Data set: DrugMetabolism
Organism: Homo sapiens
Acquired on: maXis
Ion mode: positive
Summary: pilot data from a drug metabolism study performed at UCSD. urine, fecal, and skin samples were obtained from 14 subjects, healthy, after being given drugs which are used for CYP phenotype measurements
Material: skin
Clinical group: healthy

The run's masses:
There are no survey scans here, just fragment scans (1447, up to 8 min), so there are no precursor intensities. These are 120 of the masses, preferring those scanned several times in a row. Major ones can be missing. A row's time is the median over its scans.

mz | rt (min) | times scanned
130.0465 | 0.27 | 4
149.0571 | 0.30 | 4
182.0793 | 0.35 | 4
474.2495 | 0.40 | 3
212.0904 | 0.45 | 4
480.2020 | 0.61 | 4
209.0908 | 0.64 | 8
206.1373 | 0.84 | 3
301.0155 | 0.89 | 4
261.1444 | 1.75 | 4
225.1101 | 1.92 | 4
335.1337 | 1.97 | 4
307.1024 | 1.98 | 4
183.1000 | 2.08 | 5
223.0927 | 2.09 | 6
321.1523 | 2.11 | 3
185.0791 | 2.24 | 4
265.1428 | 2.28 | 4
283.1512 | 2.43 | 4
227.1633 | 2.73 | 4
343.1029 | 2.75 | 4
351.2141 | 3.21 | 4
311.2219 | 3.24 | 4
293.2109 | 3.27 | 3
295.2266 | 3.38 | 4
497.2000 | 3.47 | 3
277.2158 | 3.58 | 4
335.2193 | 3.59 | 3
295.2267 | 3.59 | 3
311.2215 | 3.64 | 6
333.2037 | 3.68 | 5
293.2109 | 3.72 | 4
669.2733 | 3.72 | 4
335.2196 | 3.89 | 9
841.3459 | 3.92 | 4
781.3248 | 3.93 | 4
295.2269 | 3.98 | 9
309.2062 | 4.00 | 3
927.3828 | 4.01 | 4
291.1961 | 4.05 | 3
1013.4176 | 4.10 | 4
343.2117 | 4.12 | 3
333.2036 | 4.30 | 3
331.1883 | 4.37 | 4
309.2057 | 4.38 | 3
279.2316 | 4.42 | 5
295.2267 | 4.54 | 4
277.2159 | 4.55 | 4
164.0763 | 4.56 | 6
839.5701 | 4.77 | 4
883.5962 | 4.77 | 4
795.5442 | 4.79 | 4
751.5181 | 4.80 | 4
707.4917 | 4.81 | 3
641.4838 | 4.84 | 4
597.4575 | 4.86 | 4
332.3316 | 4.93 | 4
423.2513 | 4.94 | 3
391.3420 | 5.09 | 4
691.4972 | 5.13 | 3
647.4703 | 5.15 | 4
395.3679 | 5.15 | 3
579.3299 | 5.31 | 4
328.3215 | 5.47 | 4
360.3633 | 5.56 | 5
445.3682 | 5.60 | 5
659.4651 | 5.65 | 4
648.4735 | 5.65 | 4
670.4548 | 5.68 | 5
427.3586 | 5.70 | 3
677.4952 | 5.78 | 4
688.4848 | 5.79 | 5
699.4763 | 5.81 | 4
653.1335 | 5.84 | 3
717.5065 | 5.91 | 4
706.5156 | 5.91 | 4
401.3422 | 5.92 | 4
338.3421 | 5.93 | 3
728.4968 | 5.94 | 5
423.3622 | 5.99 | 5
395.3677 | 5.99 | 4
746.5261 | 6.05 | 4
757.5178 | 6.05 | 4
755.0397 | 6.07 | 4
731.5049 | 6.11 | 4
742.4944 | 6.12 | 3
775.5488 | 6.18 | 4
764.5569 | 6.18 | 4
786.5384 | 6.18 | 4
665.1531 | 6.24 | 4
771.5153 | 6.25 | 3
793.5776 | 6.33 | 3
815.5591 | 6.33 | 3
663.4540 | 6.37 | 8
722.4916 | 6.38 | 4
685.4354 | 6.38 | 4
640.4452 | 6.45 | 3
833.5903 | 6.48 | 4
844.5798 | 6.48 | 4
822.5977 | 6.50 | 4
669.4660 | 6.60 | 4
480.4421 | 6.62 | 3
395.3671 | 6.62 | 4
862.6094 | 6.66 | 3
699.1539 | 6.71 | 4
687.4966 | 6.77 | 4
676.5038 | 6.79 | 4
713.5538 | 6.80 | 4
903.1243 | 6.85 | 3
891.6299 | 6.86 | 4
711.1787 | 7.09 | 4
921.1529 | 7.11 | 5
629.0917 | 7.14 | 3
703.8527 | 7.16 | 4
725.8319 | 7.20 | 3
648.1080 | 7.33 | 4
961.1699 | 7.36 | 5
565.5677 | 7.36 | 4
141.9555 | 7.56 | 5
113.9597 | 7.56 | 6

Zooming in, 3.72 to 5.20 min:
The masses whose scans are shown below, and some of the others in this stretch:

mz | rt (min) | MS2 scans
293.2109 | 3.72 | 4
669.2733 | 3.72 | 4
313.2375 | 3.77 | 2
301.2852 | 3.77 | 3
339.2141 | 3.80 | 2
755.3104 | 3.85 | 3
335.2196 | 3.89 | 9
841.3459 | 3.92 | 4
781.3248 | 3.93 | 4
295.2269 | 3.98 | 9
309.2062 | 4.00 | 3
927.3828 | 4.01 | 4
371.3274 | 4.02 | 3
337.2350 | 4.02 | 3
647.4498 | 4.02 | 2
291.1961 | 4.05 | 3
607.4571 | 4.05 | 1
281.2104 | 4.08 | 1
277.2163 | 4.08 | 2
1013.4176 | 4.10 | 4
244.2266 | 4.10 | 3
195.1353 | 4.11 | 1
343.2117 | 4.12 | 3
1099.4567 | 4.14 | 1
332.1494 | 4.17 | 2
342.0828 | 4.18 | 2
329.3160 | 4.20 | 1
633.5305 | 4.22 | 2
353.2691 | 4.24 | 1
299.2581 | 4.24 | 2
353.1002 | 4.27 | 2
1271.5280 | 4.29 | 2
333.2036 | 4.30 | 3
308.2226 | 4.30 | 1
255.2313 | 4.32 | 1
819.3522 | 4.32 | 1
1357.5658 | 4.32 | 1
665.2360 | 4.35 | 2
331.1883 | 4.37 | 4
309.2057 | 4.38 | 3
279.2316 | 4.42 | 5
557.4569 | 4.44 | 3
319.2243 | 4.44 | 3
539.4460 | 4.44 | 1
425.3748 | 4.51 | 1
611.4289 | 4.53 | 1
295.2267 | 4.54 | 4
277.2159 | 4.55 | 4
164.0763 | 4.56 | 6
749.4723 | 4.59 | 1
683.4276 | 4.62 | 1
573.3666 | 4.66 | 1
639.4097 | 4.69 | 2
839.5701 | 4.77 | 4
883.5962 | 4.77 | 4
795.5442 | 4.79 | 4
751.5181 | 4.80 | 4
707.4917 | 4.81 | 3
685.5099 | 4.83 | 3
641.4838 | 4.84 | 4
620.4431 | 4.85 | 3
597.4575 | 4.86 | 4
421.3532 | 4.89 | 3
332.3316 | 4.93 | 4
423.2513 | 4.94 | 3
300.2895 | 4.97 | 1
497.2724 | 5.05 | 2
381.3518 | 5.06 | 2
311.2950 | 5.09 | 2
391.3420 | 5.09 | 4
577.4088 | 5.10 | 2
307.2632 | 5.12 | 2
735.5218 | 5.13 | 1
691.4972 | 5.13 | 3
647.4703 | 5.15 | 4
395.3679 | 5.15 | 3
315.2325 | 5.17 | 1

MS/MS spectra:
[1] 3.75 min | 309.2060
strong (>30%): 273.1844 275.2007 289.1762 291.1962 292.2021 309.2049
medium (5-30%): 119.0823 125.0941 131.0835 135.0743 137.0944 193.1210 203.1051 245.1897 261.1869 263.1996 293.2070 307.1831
The ion is C18H29O4+.

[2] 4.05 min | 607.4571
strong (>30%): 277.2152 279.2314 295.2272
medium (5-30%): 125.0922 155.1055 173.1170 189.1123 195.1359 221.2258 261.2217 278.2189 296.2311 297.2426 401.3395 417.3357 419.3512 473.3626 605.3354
Ion formula probably C36H63O7+. Estimated probability 0.63.
Annotated peaks: 155.1055 C9H15O2+ | 173.1170 C9H17O3+ | 189.1123 C9H17O4+ | 195.1359 C12H19O2+ | 221.2258 C16H29+ | 261.2217 C18H29O+ | 277.2152 C18H29O2+ | 279.2314 C18H31O2+ | 295.2272 C18H31O3+ | 297.2426 C18H33O3+ | 401.3395 C27H45O2+ | 417.3357 C27H45O3+ (C9H18O4 lost) | 419.3512 C27H47O3+ (C9H16O4 lost) | 473.3626 C30H49O4+ (C6H14O3 lost)

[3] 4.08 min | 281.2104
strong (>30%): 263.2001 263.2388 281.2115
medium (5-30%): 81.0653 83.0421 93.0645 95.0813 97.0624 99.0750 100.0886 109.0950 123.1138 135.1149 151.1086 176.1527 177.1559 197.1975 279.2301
Ion formula probably C17H29O3+.

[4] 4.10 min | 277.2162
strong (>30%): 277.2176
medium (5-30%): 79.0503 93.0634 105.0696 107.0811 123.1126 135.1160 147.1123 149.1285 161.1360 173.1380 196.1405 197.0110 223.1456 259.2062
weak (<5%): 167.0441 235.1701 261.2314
Ion formula probably C18H29O2+.

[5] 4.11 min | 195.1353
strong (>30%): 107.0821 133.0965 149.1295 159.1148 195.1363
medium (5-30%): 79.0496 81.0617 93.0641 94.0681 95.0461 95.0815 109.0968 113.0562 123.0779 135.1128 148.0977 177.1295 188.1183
The ion is C12H19O2+. Much of the strong signal is not assigned to this ion.

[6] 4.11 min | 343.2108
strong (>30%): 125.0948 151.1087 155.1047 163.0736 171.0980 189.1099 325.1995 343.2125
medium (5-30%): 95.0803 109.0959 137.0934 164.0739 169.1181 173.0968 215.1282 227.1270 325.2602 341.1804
Ion formula probably C18H31O6+. Estimated probability 0.65.
Chance of each structure for C18H30O6 [M+H]+: 0.38 COC1COC(=O)CCCC(C)C(OC)COC(=O)CC=CC1C | 0.04 CC(C)CCCCC1(C(=O)O)OC(=O)CCCCCCCC(=O)O1 | 0.03 CC(CC(C)(C)C)C1(C(=O)O)OC(=O)CCCCCCCC(=O)O1 | 0.55 something else
Annotated peaks: 125.0948 C8H13O+ | 155.1047 C9H15O2+ (C9H16O4 lost) | 163.0736 C10H11O2+ | 173.0968 C12H13O+ | 189.1099 C9H17O4+ (C9H14O2 lost) | 215.1282 C11H19O4+ (C7H12O2 lost) | 227.1270 C12H19O4+ (C6H12O2 lost) | 325.1995 C18H29O5+ (H2O lost) | 343.2125 precursor

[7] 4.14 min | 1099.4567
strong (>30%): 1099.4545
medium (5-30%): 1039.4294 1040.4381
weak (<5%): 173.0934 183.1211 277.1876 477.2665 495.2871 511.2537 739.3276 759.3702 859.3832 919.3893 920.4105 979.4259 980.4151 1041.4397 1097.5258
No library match. No confident formula. Mass differences fit C2H4O2 to 1039.4294, C6H12O6 to 919.3893.

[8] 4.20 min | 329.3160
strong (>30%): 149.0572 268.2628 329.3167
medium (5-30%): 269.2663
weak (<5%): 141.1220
Tentatively N,N-dimethyl-3-(tetradecanoylamino)propan-1-amine oxide, CCCCCCCCCCCCCC(=O)NCCC[N+](C)(C)[O-] or a related isomer (C19H40N2O2, [M+H]+). A better scan would help confirm this. Estimated probability 0.51.
Annotated peaks: 268.2628 C17H34NO+ (C2H7NO lost) | 329.3167 precursor

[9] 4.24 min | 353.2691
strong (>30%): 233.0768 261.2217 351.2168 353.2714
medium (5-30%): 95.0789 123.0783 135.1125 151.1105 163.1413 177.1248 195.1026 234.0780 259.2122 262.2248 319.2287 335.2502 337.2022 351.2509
Ion formula probably C21H37O4+.

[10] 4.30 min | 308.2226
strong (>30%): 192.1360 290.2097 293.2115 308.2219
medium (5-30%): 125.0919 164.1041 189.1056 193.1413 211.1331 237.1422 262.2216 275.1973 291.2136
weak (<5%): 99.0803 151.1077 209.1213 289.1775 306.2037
The ion is C18H30NO3+. Estimated probability 0.98.
Annotated peaks: 99.0803 C6H11O+ | 192.1360 C12H18NO+ (C6H12O2 lost) | 211.1331 C12H19O3+ (C6H11N lost) | 290.2097 C18H28NO2+ (H2O lost) | 308.2219 precursor

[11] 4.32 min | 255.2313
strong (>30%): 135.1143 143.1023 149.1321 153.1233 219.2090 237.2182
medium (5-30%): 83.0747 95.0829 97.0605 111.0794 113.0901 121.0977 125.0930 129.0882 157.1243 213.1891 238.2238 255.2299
The ion is C16H31O2+. Much of the strong signal is not assigned to this ion.

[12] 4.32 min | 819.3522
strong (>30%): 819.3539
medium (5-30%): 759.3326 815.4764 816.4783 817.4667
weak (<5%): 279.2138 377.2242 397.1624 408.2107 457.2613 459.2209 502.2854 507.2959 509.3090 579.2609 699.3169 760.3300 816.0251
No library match. No confident formula. Mass differences fit C2H4O2 to 759.3326.

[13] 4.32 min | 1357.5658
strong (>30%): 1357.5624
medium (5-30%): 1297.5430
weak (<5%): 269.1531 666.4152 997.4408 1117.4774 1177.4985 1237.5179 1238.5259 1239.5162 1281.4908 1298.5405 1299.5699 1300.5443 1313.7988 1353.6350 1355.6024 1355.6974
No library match. No confident formula. Mass differences fit C2H4O2 to 1297.5430, C6H12O6 to 1177.4985.

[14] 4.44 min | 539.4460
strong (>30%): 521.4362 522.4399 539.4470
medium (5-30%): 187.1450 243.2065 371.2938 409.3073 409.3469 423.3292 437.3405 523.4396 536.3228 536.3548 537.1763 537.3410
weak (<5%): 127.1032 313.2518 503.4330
Ion formula probably C36H59O3+. This ion alone may not settle the call. Estimated probability 0.77.
Annotated peaks: 313.2518 C22H33O+ | 371.2938 C25H39O2+ (C11H20O lost) | 409.3073 C28H41O2+ (C8H18O lost) | 409.3469 C29H45O+ (C7H14O2 lost) | 437.3405 C30H45O2+ (C6H14O lost) | 521.4362 C36H57O2+ (H2O lost) | 539.4470 precursor

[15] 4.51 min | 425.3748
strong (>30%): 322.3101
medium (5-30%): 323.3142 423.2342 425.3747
Tentatively CCCCCCCCC=CCCCCCCCC(=O)NCCC[N+](C)(C)CC(=O)[O-] or a related isomer (C25H48N2O3, [M+H]+). Estimated probability 0.69.
Annotated peaks: 322.3101 C21H40NO+ (C4H9NO2 lost) | 425.3747 precursor

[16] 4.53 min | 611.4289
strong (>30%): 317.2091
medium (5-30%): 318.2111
Ion formula probably C36H60NaO6+. Estimated probability 0.72.

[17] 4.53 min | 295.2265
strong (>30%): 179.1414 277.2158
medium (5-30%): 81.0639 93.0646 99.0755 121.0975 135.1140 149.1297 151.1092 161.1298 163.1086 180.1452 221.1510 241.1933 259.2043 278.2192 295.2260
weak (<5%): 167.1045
Ion C18H31O3+, likely [M+H]+ of C18H30O3; structure open. A better scan would help confirm this. Estimated probability 0.79.
Annotated peaks: 167.1045 C10H15O2+ (C8H16O lost) | 179.1414 C12H19O+ (C6H12O2 lost) | 221.1510 C14H21O2+ (C4H10O lost) | 241.1933 C18H25+ (3 H2O lost) | 259.2043 C18H27O+ (2 H2O lost) | 277.2158 C18H29O2+ (H2O lost) | 295.2260 precursor

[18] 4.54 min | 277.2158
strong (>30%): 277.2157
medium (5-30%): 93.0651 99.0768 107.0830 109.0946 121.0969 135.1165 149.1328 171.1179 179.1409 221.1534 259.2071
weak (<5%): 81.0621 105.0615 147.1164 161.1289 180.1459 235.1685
Elutes with scan 17, and the two masses fit one molecule, C18H30O3, as [M+H]+ there and [M+H-H2O]+ here. The ion is then C18H29O2+.

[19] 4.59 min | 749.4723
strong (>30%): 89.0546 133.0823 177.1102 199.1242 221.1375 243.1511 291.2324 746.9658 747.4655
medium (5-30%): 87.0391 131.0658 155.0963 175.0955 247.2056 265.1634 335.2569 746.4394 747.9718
Ion formula probably C42H70O9P+. Estimated probability 0.51.
Chance of each structure for C42H71O10P [M+H-H2O]+: 0.14 CCCCCCCCCc1ccc(OCCOCCOCCOP(=O)(O)OCCOCCOCCOc2ccc(CCCCCCCCC)cc2)cc1 | 0.86 something else
Annotated peaks: 175.0955 C8H15O4+ | 247.2056 C17H27O+ | 265.1634 C12H25O6+ | 291.2324 C19H31O2+ | 335.2569 C21H35O3+

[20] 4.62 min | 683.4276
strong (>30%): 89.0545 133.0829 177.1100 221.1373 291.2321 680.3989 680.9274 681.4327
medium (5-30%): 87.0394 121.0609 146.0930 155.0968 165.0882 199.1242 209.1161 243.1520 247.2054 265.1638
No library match. No confident formula.

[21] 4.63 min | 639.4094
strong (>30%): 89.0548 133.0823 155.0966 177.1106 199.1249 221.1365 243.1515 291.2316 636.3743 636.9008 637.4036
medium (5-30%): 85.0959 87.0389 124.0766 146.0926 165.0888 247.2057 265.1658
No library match. No confident formula. By mass alone: 124.0766 C7H10NO+.

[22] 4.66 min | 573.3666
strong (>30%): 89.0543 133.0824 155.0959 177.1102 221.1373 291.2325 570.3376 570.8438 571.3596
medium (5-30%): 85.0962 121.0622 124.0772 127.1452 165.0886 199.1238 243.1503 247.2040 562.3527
Ion formula probably C30H53O10+. A better scan would help confirm this.

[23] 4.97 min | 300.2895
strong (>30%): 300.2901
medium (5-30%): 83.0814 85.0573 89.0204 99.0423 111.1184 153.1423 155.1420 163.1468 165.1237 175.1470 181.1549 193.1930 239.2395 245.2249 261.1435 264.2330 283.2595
Ion formula probably C18H38NO2+.

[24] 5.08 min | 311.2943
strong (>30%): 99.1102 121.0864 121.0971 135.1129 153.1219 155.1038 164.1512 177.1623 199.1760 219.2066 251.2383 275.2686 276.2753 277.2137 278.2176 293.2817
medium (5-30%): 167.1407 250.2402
Ion formula probably C20H39O2+. Much of the strong signal is not assigned to this ion.

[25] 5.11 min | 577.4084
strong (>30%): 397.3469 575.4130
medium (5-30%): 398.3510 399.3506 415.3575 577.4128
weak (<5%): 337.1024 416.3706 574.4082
Ion formula probably C34H57O7+. A better scan would help confirm this. Estimated probability 0.78.
Chance of each structure for C34H56O7 [M+H]+: 0.16 CC1CCC2(CC3CC4C5CCC6CC(OC7OC(CO)C(O)C(O)C7O)CCC6(C)C5CCC4(C)C3C2C)OC1 | 0.10 CC(C)C(C)CCC(C)C1CCC2C3CC=C4CC(OC5OC(CO)C(O)C(O)C5O)CCC4(C)C3C(=O)CC12C | 0.74 something else
Annotated peaks: 397.3469 C28H45O+ (C6H12O6 lost) | 415.3575 C28H47O2+ (C6H10O5 lost) | 577.4128 precursor

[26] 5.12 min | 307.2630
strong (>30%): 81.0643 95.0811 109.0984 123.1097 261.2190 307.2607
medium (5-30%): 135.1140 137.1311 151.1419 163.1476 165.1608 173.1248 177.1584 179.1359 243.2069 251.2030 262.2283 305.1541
The ion is C20H35O2+. Much of the strong signal is not assigned to this ion.

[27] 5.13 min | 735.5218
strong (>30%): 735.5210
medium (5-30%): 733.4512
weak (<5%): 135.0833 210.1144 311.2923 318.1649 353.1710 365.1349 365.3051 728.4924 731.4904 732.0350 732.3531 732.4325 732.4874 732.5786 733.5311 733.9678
Ion formula probably C37H76NaO12+. This ion alone may not settle the call.

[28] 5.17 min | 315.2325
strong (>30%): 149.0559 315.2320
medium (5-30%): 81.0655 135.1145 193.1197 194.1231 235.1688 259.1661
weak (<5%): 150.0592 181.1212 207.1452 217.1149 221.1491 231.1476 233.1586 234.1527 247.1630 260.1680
Ion C21H31O2+, likely [M+H]+ of C21H30O2; structure open.

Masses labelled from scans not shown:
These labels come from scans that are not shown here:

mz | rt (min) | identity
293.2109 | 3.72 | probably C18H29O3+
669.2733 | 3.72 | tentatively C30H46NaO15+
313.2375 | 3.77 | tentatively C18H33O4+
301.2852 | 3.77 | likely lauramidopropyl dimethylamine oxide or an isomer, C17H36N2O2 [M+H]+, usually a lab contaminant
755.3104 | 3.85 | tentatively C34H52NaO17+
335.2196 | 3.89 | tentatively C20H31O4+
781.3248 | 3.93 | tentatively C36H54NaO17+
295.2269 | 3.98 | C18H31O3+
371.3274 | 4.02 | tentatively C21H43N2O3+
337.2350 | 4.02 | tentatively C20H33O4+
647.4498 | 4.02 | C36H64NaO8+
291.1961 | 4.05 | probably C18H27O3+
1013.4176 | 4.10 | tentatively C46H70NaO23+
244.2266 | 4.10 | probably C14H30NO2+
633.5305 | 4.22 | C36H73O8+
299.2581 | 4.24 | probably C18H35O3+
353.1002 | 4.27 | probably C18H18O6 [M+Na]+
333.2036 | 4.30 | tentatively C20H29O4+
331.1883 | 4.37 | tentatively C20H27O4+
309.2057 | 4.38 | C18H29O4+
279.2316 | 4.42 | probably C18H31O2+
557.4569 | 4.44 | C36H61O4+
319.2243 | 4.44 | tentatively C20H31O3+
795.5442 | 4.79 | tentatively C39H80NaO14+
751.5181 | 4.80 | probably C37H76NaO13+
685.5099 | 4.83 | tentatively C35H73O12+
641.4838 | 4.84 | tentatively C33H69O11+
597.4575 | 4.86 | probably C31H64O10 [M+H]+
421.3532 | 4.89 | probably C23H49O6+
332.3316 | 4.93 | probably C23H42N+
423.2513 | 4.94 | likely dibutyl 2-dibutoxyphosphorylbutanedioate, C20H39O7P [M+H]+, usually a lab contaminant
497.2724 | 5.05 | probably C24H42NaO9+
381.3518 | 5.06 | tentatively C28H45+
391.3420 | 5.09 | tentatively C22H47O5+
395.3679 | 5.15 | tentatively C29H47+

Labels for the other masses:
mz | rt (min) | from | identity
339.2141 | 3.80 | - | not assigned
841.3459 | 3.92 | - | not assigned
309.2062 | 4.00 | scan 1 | probably C18H29O4+
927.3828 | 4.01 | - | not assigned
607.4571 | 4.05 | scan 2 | tentatively C36H63O7+
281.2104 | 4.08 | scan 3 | tentatively C17H29O3+
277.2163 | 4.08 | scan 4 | tentatively C18H29O2+
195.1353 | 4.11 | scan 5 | probably C12H19O2+ (the spectrum may be mixed)
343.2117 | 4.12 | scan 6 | tentatively C18H31O6+
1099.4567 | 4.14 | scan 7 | not assigned
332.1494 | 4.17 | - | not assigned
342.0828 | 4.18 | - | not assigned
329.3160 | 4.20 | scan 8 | tentatively N,N-dimethyl-3-(tetradecanoylamino)propan-1-amine oxide or an isomer, C19H40N2O2 [M+H]+, usually a lab contaminant
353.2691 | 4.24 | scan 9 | tentatively C21H37O4+
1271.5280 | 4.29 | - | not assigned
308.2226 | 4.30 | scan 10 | C18H30NO3+
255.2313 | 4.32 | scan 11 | probably C16H31O2+ (the spectrum may be mixed)
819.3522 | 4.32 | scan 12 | not assigned
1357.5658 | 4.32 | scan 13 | not assigned
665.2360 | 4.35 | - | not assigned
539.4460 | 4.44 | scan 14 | tentatively C36H59O3+
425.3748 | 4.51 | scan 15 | tentatively CCCCCCCCC=CCCCCCCCC(=O)NCCC[N+](C)(C)CC(=O)[O-] or an isomer, C25H48N2O3 [M+H]+, usually a lab contaminant
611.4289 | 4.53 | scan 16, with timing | probably [2M+Na]+ of the molecule that gives 295.2267 (C18H30O3)
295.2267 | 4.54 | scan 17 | probably C18H30O3 [M+H]+
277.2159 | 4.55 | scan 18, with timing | probably [M+H-H2O]+ of the molecule that gives 295.2267 (C18H30O3)
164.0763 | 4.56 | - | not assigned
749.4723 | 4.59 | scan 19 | tentatively C42H70O9P+, in a PEG-type series, so probably a contaminant
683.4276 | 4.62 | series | likely a PEG-type polymer or detergent, one of a series with steps of C2H4O
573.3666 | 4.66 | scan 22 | tentatively C30H53O10+, in a PEG-type series, so probably a contaminant
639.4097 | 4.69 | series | likely a PEG-type polymer or detergent, one of a series with steps of C2H4O
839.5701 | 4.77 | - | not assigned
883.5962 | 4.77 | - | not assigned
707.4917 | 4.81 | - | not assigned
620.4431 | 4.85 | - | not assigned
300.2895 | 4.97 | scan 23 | tentatively C18H38NO2+
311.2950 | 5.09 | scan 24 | tentatively C20H39O2+ (the spectrum may be mixed)
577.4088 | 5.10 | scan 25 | tentatively C34H57O7+
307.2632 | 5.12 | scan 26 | probably C20H35O2+ (the spectrum may be mixed)
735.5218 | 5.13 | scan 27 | tentatively C37H76NaO12+
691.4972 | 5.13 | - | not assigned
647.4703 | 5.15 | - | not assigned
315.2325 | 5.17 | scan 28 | probably C21H30O2 [M+H]+

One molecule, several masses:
- At 4.54 min, 3 masses probably come from one molecule, C18H30O3: 295.2267 [M+H]+, 277.2159 [M+H-H2O]+ and 611.4289 [2M+Na]+.